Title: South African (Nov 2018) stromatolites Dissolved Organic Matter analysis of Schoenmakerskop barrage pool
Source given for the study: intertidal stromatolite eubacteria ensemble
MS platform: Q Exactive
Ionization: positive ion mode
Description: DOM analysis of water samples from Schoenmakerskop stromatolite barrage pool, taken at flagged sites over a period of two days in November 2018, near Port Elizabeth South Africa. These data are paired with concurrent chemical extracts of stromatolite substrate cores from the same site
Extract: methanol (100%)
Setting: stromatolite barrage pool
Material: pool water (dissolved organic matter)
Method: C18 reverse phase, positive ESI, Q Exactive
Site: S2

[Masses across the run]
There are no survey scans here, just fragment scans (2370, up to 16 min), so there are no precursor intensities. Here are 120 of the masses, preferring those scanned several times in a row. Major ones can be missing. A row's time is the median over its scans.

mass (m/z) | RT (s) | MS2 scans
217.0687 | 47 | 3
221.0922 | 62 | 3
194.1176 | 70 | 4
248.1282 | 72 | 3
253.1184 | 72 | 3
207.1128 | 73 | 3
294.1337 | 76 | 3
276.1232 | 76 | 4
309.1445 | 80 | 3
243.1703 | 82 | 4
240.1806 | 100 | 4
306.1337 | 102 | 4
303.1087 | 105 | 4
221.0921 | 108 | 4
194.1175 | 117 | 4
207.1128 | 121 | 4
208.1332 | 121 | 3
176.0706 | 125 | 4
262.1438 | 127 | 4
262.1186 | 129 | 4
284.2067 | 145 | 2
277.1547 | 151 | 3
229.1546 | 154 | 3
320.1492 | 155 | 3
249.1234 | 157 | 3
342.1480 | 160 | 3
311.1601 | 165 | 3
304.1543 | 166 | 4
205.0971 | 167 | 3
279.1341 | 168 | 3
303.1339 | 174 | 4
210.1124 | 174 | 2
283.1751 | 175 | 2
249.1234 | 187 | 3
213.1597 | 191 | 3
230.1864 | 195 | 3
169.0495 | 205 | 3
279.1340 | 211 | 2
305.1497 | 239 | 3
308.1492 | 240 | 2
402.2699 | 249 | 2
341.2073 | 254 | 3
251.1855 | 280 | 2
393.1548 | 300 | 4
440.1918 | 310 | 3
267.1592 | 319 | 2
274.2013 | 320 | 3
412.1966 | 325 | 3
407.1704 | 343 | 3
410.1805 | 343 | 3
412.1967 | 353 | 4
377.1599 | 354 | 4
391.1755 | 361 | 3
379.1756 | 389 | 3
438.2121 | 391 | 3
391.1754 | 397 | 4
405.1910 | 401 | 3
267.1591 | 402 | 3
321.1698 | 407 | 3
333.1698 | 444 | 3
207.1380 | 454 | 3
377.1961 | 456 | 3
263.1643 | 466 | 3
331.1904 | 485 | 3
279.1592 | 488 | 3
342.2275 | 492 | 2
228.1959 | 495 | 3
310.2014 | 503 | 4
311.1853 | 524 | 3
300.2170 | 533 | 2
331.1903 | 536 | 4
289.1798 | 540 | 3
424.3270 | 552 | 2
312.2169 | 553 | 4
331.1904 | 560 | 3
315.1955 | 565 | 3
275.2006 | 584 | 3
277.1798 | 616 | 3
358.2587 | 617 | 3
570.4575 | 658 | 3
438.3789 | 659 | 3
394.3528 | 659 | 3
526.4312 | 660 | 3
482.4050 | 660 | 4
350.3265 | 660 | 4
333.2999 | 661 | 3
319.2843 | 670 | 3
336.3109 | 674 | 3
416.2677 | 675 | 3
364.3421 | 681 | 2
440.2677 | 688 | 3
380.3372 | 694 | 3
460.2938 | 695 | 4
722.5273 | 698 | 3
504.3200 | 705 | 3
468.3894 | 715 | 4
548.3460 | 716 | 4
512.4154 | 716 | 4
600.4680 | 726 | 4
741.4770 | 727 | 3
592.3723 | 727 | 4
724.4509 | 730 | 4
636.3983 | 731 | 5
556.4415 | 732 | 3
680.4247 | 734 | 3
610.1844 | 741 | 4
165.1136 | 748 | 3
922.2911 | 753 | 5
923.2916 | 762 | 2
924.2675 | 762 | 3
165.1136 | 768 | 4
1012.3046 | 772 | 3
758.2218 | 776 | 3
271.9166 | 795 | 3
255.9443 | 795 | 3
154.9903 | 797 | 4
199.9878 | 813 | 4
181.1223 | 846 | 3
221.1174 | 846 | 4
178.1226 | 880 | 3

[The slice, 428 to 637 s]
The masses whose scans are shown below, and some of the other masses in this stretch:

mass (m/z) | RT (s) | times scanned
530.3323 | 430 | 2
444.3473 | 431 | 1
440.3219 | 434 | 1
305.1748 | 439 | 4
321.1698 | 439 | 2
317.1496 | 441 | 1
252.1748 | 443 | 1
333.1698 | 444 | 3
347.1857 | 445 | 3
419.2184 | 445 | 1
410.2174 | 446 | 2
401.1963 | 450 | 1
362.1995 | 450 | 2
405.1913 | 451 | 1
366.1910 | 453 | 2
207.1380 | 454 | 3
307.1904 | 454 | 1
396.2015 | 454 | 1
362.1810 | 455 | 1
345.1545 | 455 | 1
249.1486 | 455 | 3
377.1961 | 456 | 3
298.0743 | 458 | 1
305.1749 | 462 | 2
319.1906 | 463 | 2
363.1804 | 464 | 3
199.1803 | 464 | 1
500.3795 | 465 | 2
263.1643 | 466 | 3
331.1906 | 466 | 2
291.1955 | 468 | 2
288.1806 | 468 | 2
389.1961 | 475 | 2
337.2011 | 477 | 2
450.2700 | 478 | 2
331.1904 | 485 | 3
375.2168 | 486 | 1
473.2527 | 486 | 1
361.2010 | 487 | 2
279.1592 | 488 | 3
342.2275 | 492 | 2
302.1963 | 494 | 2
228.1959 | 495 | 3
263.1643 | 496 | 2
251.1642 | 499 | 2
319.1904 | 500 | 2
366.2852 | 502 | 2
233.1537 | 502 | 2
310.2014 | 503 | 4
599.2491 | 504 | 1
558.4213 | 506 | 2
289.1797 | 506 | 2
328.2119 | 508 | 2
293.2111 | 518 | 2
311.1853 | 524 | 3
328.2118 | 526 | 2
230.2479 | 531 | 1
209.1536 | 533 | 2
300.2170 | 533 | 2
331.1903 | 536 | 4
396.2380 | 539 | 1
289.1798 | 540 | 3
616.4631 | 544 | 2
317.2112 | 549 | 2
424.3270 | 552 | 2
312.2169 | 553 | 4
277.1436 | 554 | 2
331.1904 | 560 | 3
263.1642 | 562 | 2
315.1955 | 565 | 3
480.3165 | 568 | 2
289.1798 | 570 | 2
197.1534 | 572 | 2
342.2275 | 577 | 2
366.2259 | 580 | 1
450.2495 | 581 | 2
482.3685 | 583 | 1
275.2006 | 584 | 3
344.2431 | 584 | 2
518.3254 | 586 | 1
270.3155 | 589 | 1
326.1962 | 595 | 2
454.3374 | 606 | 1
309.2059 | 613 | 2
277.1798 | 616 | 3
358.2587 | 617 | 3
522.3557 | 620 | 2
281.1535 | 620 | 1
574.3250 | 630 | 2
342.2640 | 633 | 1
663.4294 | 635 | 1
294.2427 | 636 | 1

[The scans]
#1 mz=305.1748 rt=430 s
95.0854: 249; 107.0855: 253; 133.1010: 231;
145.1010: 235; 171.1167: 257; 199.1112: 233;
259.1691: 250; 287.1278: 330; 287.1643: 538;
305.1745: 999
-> The ion is C18H25O4+. Confidence 1.00.
Peaks: 305.1745 = C18H25O4+ precursor; 287.1643 = C18H23O3+ (loss of H2O); 259.1691 = C17H23O2+ (loss of CH2O2); 199.1112 = C14H15O+ (loss of C4H10O3); 171.1167 = C13H15+ (loss of C5H10O4); 145.1010 = C11H13+ (loss of C7H12O4); 133.1010 = C10H13+ (loss of C8H12O4); 107.0855 = C8H11+ (loss of C10H14O4); 95.0854 = C7H11+

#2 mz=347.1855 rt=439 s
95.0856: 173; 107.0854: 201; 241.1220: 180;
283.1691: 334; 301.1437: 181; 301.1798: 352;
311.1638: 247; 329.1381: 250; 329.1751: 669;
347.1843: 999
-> The ion is C20H27O5+. Confidence 1.00.
Peaks: 347.1843 = C20H27O5+ precursor; 329.1751 = C20H25O4+ (loss of H2O); 311.1638 = C20H23O3+ (loss of 2 H2O); 301.1798 = C19H25O3+ (loss of CH2O2); 301.1437 = C18H21O4+ (loss of C2H6O); 283.1691 = C19H23O2+ (loss of CH2O2 + H2O); 241.1220 = C16H17O2+ (loss of C4H10O3); 107.0854 = C8H11+; 95.0856 = C7H11+

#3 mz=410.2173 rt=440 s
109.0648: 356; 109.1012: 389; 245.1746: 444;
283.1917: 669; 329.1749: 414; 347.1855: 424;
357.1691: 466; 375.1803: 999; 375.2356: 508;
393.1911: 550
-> C21H32NO7+; most likely C21H28O7 as [M+NH4]+. No structure assigned. Confidence 0.99.
Peaks: 393.1911 = C21H29O7+ (loss of NH3); 375.1803 = C21H27O6+ (loss of H2O + NH3); 357.1691 = C21H25O5+ (loss of 2 H2O + NH3); 347.1855 = C20H27O5+ (loss of CH5NO2); 329.1749 = C20H25O4+; 245.1746 = C13H25O4+ (loss of C8H7NO3); 109.1012 = C8H13+; 109.0648 = C7H9O+

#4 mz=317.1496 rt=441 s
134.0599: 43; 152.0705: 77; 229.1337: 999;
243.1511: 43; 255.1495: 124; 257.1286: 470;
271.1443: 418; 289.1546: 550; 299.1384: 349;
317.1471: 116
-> C17H21N2O4+; most likely C17H20N2O4 as [M+H]+. No structure assigned. Confidence 0.86. Likely class: Tetrapyrroles and derivatives.
Structure candidates for C17H20N2O4 [M+H]+, most likely first: CCC1=C(C)C(=O)NC1=Cc1[nH]c(C=O)c(CCC(=O)O)c1C (in silico) (11%); CCC1=C(C)C(=Cc2[nH]c(C=O)c(CCC(=O)O)c2C)NC1=O (in silico) (5%); something else (84%)
Peaks: 317.1471 = C17H21N2O4+ precursor; 299.1384 = C17H19N2O3+ (loss of H2O); 289.1546 = C16H21N2O3+ (loss of CO); 271.1443 = C16H19N2O2+ (loss of CH2O2); 257.1286 = C15H17N2O2+ (loss of C2H4O2); 255.1495 = C16H19N2O+ (loss of CH2O3); 229.1337 = C14H17N2O+ (loss of C3H4O3); 152.0705 = C8H10NO2+ (loss of C9H11NO2); 134.0599 = C8H8NO+ (loss of C9H13NO3)

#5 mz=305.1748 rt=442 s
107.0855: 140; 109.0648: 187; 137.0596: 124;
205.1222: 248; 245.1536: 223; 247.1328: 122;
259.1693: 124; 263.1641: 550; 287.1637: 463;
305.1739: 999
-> The ion is C18H25O4+. Confidence 1.00.
Peaks: 305.1739 = C18H25O4+ precursor; 287.1637 = C18H23O3+ (loss of H2O); 263.1641 = C16H23O3+ (loss of C2H2O); 259.1693 = C17H23O2+ (loss of CH2O2); 247.1328 = C15H19O3+ (loss of C3H6O); 245.1536 = C16H21O2+ (loss of C2H4O2); 205.1222 = C13H17O2+ (loss of C5H8O2); 137.0596 = C8H9O2+ (loss of C10H16O2); 109.0648 = C7H9O+ (loss of C11H16O3); 107.0855 = C8H11+ (loss of C10H14O4)

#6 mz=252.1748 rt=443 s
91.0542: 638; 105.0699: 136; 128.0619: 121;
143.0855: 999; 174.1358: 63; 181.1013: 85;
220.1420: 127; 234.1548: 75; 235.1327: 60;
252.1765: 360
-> The ion is C18H22N+. Confidence 0.99.
Peaks: 252.1765 = C18H22N+ precursor; 181.1013 = C14H13+ (loss of C4H9N); 143.0855 = C11H11+ (loss of C7H11N); 128.0619 = C10H8+•; 105.0699 = C8H9+ (loss of C10H13N); 91.0542 = C7H7+ (loss of C11H15N)

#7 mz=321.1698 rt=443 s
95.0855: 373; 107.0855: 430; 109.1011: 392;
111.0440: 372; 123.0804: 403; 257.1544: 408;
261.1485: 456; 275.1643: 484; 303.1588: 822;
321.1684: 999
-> C18H25O5+; most likely C18H24O5 as [M+H]+. No structure assigned. Confidence 0.89.
Peaks: 321.1684 = C18H25O5+ precursor; 303.1588 = C18H23O4+ (loss of H2O); 275.1643 = C17H23O3+ (loss of CH2O2); 261.1485 = C16H21O3+ (loss of C2H4O2); 257.1544 = C17H21O2+ (loss of CH2O2 + H2O); 123.0804 = C8H11O+ (loss of C10H14O4); 111.0440 = C6H7O2+; 109.1011 = C8H13+; 107.0855 = C8H11+; 95.0855 = C7H11+

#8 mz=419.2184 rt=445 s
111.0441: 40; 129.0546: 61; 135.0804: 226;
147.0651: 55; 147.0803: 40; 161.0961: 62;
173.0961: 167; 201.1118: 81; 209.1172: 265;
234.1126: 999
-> C22H31N2O6+; most likely C22H27NO6 as [M+NH4]+. No structure assigned. Confidence 0.96. Likely class: Benzene and substituted derivatives.
Structure candidates for C22H27NO6 [M+NH4]+, most likely first: CC(C)(c1ccc(OCC(O)CO)cc1)c1ccc(OCC2CNC(=O)O2)cc1 (in silico) (19%); something else (81%)
Peaks: 234.1126 = C13H16NO3+ (loss of C9H15NO3); 209.1172 = C12H17O3+; 201.1118 = C10H17O4+; 173.0961 = C12H13O+; 161.0961 = C11H13O+; 147.0651 = C6H11O4+; 135.0804 = C9H11O+; 129.0546 = C6H9O3+

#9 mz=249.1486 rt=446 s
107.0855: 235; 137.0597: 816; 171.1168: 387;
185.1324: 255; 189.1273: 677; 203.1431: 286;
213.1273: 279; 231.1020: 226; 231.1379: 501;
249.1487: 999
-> C15H21O3+; most likely C15H20O3 as [M+H]+. No structure assigned. Confidence 0.79.
Peaks: 249.1487 = C15H21O3+ precursor; 231.1379 = C15H19O2+ (loss of H2O); 213.1273 = C15H17O+ (loss of 2 H2O); 203.1431 = C14H19O+ (loss of CH2O2); 189.1273 = C13H17O+ (loss of C2H4O2); 185.1324 = C14H17+ (loss of CH2O2 + H2O); 171.1168 = C13H15+ (loss of C2H6O3); 137.0597 = C8H9O2+ (loss of C7H12O); 107.0855 = C8H11+ (loss of C7H10O3)

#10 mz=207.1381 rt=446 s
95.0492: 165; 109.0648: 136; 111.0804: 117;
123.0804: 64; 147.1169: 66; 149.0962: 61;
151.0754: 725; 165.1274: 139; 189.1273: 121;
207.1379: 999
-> The ion is C13H19O2+. Confidence 1.00.
Peaks: 207.1379 = C13H19O2+ precursor; 189.1273 = C13H17O+ (loss of H2O); 165.1274 = C11H17O+ (loss of C2H2O); 151.0754 = C9H11O2+ (loss of C4H8); 149.0962 = C10H13O+ (loss of C3H6O); 147.1169 = C11H15+ (loss of C2H4O2); 123.0804 = C8H11O+ (loss of C5H8O); 111.0804 = C7H11O+ (loss of C6H8O); 109.0648 = C7H9O+ (loss of C6H10O); 95.0492 = C6H7O+ (loss of C7H12O)

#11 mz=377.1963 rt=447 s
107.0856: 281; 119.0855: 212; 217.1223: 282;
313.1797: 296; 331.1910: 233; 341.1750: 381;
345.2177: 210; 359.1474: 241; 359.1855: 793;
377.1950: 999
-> C21H29O6+; most likely C21H28O6 as [M+H]+. No structure assigned. Confidence 0.82.
Peaks: 377.1950 = C21H29O6+ precursor; 359.1855 = C21H27O5+ (loss of H2O); 341.1750 = C21H25O4+ (loss of 2 H2O); 331.1910 = C20H27O4+ (loss of CH2O2); 313.1797 = C20H25O3+ (loss of CH2O2 + H2O); 217.1223 = C14H17O2+ (loss of C7H12O4); 119.0855 = C9H11+; 107.0856 = C8H11+

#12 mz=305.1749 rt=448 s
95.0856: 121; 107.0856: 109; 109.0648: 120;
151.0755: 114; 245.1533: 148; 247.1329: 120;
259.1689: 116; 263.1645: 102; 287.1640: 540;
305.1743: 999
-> The ion is C18H25O4+. Confidence 0.99.
Peaks: 305.1743 = C18H25O4+ precursor; 287.1640 = C18H23O3+ (loss of H2O); 263.1645 = C16H23O3+ (loss of C2H2O); 259.1689 = C17H23O2+ (loss of CH2O2); 247.1329 = C15H19O3+ (loss of C3H6O); 245.1533 = C16H21O2+ (loss of C2H4O2); 151.0755 = C9H11O2+ (loss of C9H14O2); 109.0648 = C7H9O+ (loss of C11H16O3); 107.0856 = C8H11+ (loss of C10H14O4); 95.0856 = C7H11+

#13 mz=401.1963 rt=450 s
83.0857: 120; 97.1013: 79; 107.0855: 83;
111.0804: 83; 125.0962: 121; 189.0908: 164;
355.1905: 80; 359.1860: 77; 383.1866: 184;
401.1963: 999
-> The ion is C23H29O6+. Confidence 1.00.
Structure candidates for C23H28O6 [M+H]+, most likely first: CC12CCC(=O)C=C1CC(C(=O)O)C1C3CCC4(CCC(=O)O4)C3(C)CC3OC312 (18%); CC12CC3OC34C(C3CC5(CC(=O)CCC54C)OC3=O)C1CCC21CCC(=O)O1 (6%); something else (76%)
Peaks: 401.1963 = C23H29O6+ precursor; 359.1860 = C21H27O5+ (loss of C2H2O); 355.1905 = C22H27O4+ (loss of CH2O2); 189.0908 = C12H13O2+; 125.0962 = C8H13O+; 111.0804 = C7H11O+; 107.0855 = C8H11+; 97.1013 = C7H13+; 83.0857 = C6H11+

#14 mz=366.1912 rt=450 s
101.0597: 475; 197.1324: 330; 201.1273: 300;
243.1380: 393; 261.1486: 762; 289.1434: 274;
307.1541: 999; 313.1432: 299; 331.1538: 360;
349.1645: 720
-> C19H28NO6+; most likely C19H24O6 as [M+NH4]+. No structure assigned. Confidence 0.97.
Peaks: 349.1645 = C19H25O6+ (loss of NH3); 331.1538 = C19H23O5+ (loss of H2O + NH3); 313.1432 = C19H21O4+ (loss of 2 H2O + NH3); 307.1541 = C17H23O5+ (loss of C2H5NO); 289.1434 = C17H21O4+ (loss of C2H7NO2); 261.1486 = C16H21O3+ (loss of C3H7NO3); 243.1380 = C16H19O2+ (loss of C3H9NO4); 201.1273 = C14H17O+ (loss of C5H11NO5); 197.1324 = C15H17+ (loss of C4H11NO6); 101.0597 = C5H9O2+

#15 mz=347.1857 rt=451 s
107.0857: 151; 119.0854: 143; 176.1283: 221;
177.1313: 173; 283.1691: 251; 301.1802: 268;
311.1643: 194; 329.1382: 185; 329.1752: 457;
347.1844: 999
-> The ion is C20H27O5+. Confidence 1.00.
Peaks: 347.1844 = C20H27O5+ precursor; 329.1752 = C20H25O4+ (loss of H2O); 311.1643 = C20H23O3+ (loss of 2 H2O); 301.1802 = C19H25O3+ (loss of CH2O2); 283.1691 = C19H23O2+ (loss of CH2O2 + H2O); 119.0854 = C9H11+; 107.0857 = C8H11+

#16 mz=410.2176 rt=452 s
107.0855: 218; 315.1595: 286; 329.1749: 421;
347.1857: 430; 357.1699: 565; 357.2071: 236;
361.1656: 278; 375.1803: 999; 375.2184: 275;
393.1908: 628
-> C21H32NO7+; most likely C21H28O7 as [M+NH4]+. No structure assigned. Confidence 0.97.
Peaks: 393.1908 = C21H29O7+ (loss of NH3); 375.1803 = C21H27O6+ (loss of H2O + NH3); 357.1699 = C21H25O5+ (loss of 2 H2O + NH3); 347.1857 = C20H27O5+ (loss of CH5NO2); 329.1749 = C20H25O4+; 315.1595 = C19H23O4+; 107.0855 = C8H11+

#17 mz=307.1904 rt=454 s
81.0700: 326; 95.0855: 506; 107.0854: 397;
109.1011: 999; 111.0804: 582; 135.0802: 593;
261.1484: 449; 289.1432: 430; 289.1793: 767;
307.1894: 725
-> The ion is C18H27O4+. Confidence 0.99.
Peaks: 307.1894 = C18H27O4+ precursor; 289.1793 = C18H25O3+ (loss of H2O); 261.1484 = C16H21O3+ (loss of C2H6O); 135.0802 = C9H11O+ (loss of C9H16O3); 111.0804 = C7H11O+ (loss of C11H16O3); 109.1011 = C8H13+ (loss of C10H14O4); 107.0854 = C8H11+; 95.0855 = C7H11+; 81.0700 = C6H9+

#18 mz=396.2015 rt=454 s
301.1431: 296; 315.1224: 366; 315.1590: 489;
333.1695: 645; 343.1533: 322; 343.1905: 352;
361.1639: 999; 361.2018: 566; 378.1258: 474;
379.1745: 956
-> C20H30NO7+; most likely C20H26O7 as [M+NH4]+. No structure assigned. Confidence 0.96.
Peaks: 379.1745 = C20H27O7+ (loss of NH3); 361.1639 = C20H25O6+ (loss of H2O + NH3); 343.1533 = C20H23O5+ (loss of 2 H2O + NH3); 333.1695 = C19H25O5+ (loss of CH5NO2); 315.1590 = C19H23O4+; 315.1224 = C18H19O5+; 301.1431 = C18H21O4+

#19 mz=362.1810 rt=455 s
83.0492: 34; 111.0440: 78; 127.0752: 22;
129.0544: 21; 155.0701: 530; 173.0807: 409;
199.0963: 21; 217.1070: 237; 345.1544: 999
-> [M+NH4]+ of C16H24O8; best candidate, uncertain: 1,4,11,14-tetraoxacycloicosane-5,10,15,20-tetrone, O=C1CCCCC(=O)OCCOC(=O)CCCCC(=O)OCCO1. Confidence 0.54. Likely class: Carboxylic acids and derivatives.
Structure candidates for C16H24O8 [M+NH4]+, most likely first: 1,4,11,14-tetraoxacycloicosane-5,10,15,20-tetrone, O=C1CCCCC(=O)OCCOC(=O)CCCCC(=O)OCCO1 (54%); 1,6,11,16-tetraoxacycloicosane-2,5,12,15-tetrone, O=C1CCC(=O)OCCCCOC(=O)CCC(=O)OCCCCO1 (3%); something else (43%)
Peaks: 345.1544 = C16H25O8+ (loss of NH3); 217.1070 = C10H17O5+ (loss of C6H11NO3); 173.0807 = C8H13O4+ (loss of C8H15NO4); 155.0701 = C8H11O3+; 111.0440 = C6H7O2+

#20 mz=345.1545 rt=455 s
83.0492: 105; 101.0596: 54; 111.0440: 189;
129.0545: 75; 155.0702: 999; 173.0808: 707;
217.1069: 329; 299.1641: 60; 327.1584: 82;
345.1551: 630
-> Appears at about the same time as scan 19, and together they fit one molecule, C16H24O8, as [M+NH4]+ there and [M+H]+ here. That would make the ion C16H25O8+.
Peaks: 345.1551 = C16H25O8+ precursor; 217.1069 = C10H17O5+ (loss of C6H8O3); 173.0808 = C8H13O4+ (loss of C8H12O4); 155.0702 = C8H11O3+ (loss of C8H14O5); 129.0545 = C6H9O3+; 111.0440 = C6H7O2+; 101.0596 = C5H9O2+; 83.0492 = C5H7O+

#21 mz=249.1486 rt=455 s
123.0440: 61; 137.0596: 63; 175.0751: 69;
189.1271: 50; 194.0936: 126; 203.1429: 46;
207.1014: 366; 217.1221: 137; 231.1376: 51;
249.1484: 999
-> The ion is C15H21O3+. Confidence 1.00.
Peaks: 249.1484 = C15H21O3+ precursor; 231.1376 = C15H19O2+ (loss of H2O); 217.1221 = C14H17O2+ (loss of CH4O); 207.1014 = C12H15O3+ (loss of C3H6); 203.1429 = C14H19O+ (loss of CH2O2); 194.0936 = C11H14O3+•; 189.1271 = C13H17O+ (loss of C2H4O2); 175.0751 = C11H11O2+ (loss of C4H10O); 137.0596 = C8H9O2+ (loss of C7H12O); 123.0440 = C7H7O2+ (loss of C8H14O)

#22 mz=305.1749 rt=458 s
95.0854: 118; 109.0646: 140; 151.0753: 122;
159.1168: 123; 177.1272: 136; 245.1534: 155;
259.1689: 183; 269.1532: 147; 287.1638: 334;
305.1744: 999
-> The ion is C18H25O4+. Confidence 1.00.
Peaks: 305.1744 = C18H25O4+ precursor; 287.1638 = C18H23O3+ (loss of H2O); 269.1532 = C18H21O2+ (loss of 2 H2O); 259.1689 = C17H23O2+ (loss of CH2O2); 245.1534 = C16H21O2+ (loss of C2H4O2); 177.1272 = C12H17O+ (loss of C6H8O3); 159.1168 = C12H15+ (loss of C6H10O4); 151.0753 = C9H11O2+ (loss of C9H14O2); 109.0646 = C7H9O+ (loss of C11H16O3); 95.0854 = C7H11+

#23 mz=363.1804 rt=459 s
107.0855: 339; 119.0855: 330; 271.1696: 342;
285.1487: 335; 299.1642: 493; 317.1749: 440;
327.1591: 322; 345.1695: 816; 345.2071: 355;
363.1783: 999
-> C20H27O6+; most likely C20H26O6 as [M+H]+. No structure assigned. Confidence 0.93.
Peaks: 363.1783 = C20H27O6+ precursor; 345.1695 = C20H25O5+ (loss of H2O); 327.1591 = C20H23O4+ (loss of 2 H2O); 317.1749 = C19H25O4+ (loss of CH2O2); 299.1642 = C19H23O3+ (loss of CH2O2 + H2O); 285.1487 = C18H21O3+ (loss of C2H6O3); 271.1696 = C18H23O2+ (loss of C2H4O4); 119.0855 = C9H11+; 107.0855 = C8H11+

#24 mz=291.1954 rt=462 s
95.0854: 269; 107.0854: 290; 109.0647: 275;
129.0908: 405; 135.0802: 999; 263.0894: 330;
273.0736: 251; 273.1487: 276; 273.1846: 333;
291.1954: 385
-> The ion is C18H27O3+. Confidence 1.00.
Peaks: 291.1954 = C18H27O3+ precursor; 273.1846 = C18H25O2+ (loss of H2O); 135.0802 = C9H11O+ (loss of C9H16O2); 129.0908 = C7H13O2+ (loss of C11H14O); 109.0647 = C7H9O+ (loss of C11H18O2); 107.0854 = C8H11+ (loss of C10H16O3); 95.0854 = C7H11+ (loss of C11H16O3)

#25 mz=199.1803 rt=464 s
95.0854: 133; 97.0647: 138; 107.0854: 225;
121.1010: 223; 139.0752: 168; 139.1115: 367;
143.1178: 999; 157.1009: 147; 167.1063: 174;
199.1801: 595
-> C11H23N2O+; most likely C11H22N2O as [M+H]+. No structure assigned. Confidence 0.80.
Peaks: 199.1801 = C11H23N2O+ precursor; 143.1178 = C7H15N2O+ (loss of C4H8); 139.1115 = C9H15O+ (loss of C2H8N2); 107.0854 = C8H11+; 97.0647 = C6H9O+ (loss of C5H14N2); 95.0854 = C7H11+ (loss of C4H12N2O)

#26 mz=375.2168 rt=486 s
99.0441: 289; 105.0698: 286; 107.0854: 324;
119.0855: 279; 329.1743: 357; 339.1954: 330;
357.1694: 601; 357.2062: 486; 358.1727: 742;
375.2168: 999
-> The ion is C22H31O5+. Confidence 0.99.
Peaks: 375.2168 = C22H31O5+ precursor; 357.2062 = C22H29O4+ (loss of H2O); 339.1954 = C22H27O3+ (loss of 2 H2O); 329.1743 = C20H25O4+ (loss of C2H6O); 119.0855 = C9H11+; 107.0854 = C8H11+; 105.0698 = C8H9+; 99.0441 = C5H7O2+

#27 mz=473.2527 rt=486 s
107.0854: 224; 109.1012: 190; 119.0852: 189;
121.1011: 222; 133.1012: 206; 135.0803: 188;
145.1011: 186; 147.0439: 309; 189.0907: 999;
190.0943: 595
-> By mass alone: 145.1011 C11H13+, 135.0803 C9H11O+, 133.1012 C10H13+, 119.0852 C9H11+, 109.1012 C8H13+, 107.0854 C8H11+. Formula: undetermined. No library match.

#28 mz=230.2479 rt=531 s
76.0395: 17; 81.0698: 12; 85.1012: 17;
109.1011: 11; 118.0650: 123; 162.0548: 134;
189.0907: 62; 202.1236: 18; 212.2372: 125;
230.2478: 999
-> Tentative composition C14H32NO+.

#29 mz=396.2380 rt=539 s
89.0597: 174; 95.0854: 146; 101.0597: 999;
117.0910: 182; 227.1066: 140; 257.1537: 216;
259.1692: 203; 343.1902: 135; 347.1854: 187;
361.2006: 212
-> Tentative composition C21H34NO6+. Confidence 0.71.
Peaks: 361.2006 = C21H29O5+ (loss of H2O + NH3); 347.1854 = C20H27O5+; 343.1902 = C21H27O4+ (loss of 2 H2O + NH3); 259.1692 = C17H23O2+ (loss of C4H11NO4); 117.0910 = C6H13O2+; 101.0597 = C5H9O2+; 95.0854 = C7H11+

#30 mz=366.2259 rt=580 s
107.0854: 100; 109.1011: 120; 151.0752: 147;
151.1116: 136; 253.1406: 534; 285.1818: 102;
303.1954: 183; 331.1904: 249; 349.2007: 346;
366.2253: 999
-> C18H33NNaO5+; most likely C18H33NO5 as [M+Na]+. No structure assigned. This ion alone may not settle the call. Confidence 0.76.
Peaks: 366.2253 = C18H33NNaO5+ precursor; 253.1406 = C12H22NaO4+ (loss of C6H11NO); 151.1116 = C10H15O+; 151.0752 = C9H11O2+; 109.1011 = C8H13+; 107.0854 = C8H11+

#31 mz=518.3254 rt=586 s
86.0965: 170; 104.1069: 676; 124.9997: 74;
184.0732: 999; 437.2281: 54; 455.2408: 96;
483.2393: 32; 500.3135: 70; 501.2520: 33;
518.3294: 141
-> LPC 18:3, C26H48NO7P, [M+H]+; lysophosphatidylcholine by its class-specific fragments.
Peaks: 518.3294 = C26H49NO7P+ precursor; 500.3135 = C26H47NO6P+ (loss of H2O); 184.0732 = C5H15NO4P+; 124.9997 = C2H6O4P+; 104.1069 = C5H14NO+; 86.0965 = C5H12N+

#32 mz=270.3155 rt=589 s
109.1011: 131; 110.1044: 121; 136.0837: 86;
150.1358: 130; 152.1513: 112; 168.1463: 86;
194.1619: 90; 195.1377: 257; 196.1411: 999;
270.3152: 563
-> Tentative composition C18H40N+. This spectrum alone may not be enough to confirm it. Some main peaks are unassigned, so the spectrum may be mixed.

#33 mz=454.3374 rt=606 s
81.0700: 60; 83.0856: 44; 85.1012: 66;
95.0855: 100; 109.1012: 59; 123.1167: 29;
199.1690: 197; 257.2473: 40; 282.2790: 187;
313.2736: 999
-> Tentative composition C22H48NO8+. This spectrum alone may not be enough to confirm it. Confidence 0.69.
Peaks: 313.2736 = C19H37O3+; 257.2473 = C16H33O2+ (loss of C6H15NO6); 199.1690 = C12H23O2+; 109.1012 = C8H13+; 95.0855 = C7H11+; 85.1012 = C6H13+; 83.0856 = C6H11+; 81.0700 = C6H9+

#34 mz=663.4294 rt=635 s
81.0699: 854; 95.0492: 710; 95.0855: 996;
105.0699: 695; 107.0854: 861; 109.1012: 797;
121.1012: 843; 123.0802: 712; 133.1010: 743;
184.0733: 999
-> By mass alone: 133.1010 C10H13+, 123.0802 C8H11O+, 109.1012 C8H13+, 107.0854 C8H11+, 105.0699 C8H9+, 95.0855 C7H11+, 95.0492 C6H7O+, 81.0699 C6H9+. Formula: undetermined. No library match.

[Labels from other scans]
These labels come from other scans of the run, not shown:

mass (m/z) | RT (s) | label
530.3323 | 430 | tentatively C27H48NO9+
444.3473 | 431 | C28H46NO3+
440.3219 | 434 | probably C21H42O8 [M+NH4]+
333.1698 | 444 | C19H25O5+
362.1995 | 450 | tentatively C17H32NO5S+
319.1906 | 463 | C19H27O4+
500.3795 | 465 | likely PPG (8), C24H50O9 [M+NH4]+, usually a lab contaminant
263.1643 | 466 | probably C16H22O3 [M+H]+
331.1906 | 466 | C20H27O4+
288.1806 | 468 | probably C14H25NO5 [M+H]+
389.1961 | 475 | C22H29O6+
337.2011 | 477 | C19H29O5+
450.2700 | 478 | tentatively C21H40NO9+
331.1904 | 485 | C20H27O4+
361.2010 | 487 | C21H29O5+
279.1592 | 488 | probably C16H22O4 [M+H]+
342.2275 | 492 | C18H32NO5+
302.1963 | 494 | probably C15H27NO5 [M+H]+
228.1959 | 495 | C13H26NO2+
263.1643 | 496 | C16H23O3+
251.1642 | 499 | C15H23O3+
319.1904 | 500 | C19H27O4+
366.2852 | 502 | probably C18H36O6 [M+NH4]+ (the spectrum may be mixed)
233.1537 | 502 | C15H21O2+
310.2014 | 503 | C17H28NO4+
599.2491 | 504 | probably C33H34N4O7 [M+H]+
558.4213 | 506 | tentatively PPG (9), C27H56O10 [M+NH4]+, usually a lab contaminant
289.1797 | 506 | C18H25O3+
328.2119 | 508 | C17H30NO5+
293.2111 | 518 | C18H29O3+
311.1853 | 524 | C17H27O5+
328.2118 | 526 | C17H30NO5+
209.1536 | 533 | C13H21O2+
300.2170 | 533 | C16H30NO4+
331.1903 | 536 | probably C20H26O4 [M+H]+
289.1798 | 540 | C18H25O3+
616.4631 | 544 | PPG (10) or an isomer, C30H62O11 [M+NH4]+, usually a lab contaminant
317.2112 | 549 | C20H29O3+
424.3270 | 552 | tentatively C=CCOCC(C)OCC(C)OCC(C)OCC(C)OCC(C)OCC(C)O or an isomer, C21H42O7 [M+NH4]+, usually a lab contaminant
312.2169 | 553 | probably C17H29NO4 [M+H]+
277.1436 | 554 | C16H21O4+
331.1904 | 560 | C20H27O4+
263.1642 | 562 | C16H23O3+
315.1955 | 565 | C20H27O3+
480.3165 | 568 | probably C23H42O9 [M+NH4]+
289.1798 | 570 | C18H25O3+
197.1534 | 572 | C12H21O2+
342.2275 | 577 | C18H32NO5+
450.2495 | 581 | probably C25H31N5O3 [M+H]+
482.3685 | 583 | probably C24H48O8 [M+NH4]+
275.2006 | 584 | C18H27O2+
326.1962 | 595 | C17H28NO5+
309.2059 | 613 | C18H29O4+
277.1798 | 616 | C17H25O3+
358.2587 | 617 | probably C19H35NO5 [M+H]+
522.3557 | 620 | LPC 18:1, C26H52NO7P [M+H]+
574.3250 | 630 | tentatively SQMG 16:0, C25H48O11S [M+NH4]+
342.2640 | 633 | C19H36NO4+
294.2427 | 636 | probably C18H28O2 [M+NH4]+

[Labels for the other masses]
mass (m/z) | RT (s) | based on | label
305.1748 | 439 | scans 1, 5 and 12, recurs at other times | C18H25O4+ (perhaps background, or a peak's tail)
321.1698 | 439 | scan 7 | probably C18H24O5 [M+H]+
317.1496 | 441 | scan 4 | probably C17H20N2O4 [M+H]+
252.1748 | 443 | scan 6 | C18H22N+
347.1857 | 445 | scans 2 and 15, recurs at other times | C20H27O5+ (perhaps background, or a peak's tail)
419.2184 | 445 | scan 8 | probably C22H27NO6 [M+NH4]+
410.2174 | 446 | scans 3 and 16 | probably C21H28O7 [M+NH4]+
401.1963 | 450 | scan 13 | C23H29O6+
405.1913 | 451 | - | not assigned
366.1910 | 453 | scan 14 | probably C19H24O6 [M+NH4]+
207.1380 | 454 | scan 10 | C13H19O2+
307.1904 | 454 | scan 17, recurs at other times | C18H27O4+ (perhaps background, or a peak's tail)
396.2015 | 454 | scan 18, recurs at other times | probably C20H26O7 [M+NH4]+ (perhaps background, or a peak's tail)
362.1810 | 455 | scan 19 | tentatively 1,4,11,14-tetraoxacycloicosane-5,10,15,20-tetrone, C16H24O8 [M+NH4]+, usually a lab contaminant
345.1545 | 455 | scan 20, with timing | probably [M+H]+ of the molecule that gives 362.1810 (C16H24O8), usually a lab contaminant
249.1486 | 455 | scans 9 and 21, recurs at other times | probably C15H20O3 [M+H]+ (perhaps background, or a peak's tail)
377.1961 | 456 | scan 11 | probably C21H28O6 [M+H]+
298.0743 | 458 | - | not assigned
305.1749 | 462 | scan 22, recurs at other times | C18H25O4+ (perhaps background, or a peak's tail)
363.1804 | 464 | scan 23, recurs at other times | probably C20H26O6 [M+H]+ (perhaps background, or a peak's tail)
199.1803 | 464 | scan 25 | probably C11H22N2O [M+H]+
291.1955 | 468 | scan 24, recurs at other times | C18H27O3+ (perhaps background, or a peak's tail)
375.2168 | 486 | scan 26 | C22H31O5+
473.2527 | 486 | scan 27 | not assigned
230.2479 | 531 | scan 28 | tentatively C14H32NO+
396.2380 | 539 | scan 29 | tentatively C21H34NO6+
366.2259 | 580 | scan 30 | probably C18H33NO5 [M+Na]+
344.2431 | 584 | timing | probably [M+H]+ of the molecule that gives 366.2259 (C18H33NO5)
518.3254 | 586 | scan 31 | LPC 18:3, C26H48NO7P [M+H]+
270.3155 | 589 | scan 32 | tentatively C18H40N+ (the spectrum may be mixed)
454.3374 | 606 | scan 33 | tentatively C22H48NO8+
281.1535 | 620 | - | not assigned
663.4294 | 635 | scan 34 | not assigned

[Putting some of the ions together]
- At 455 s, 2 masses probably come from one molecule, tentatively 1,4,11,14-tetraoxacycloicosane-5,10,15,20-tetrone (C16H24O8), usually a lab contaminant: 362.1810 [M+NH4]+ and 345.1545 [M+H]+.
- At 580 s, 2 masses probably come from one molecule, C18H33NO5: 366.2259 [M+Na]+ and 344.2431 [M+H]+.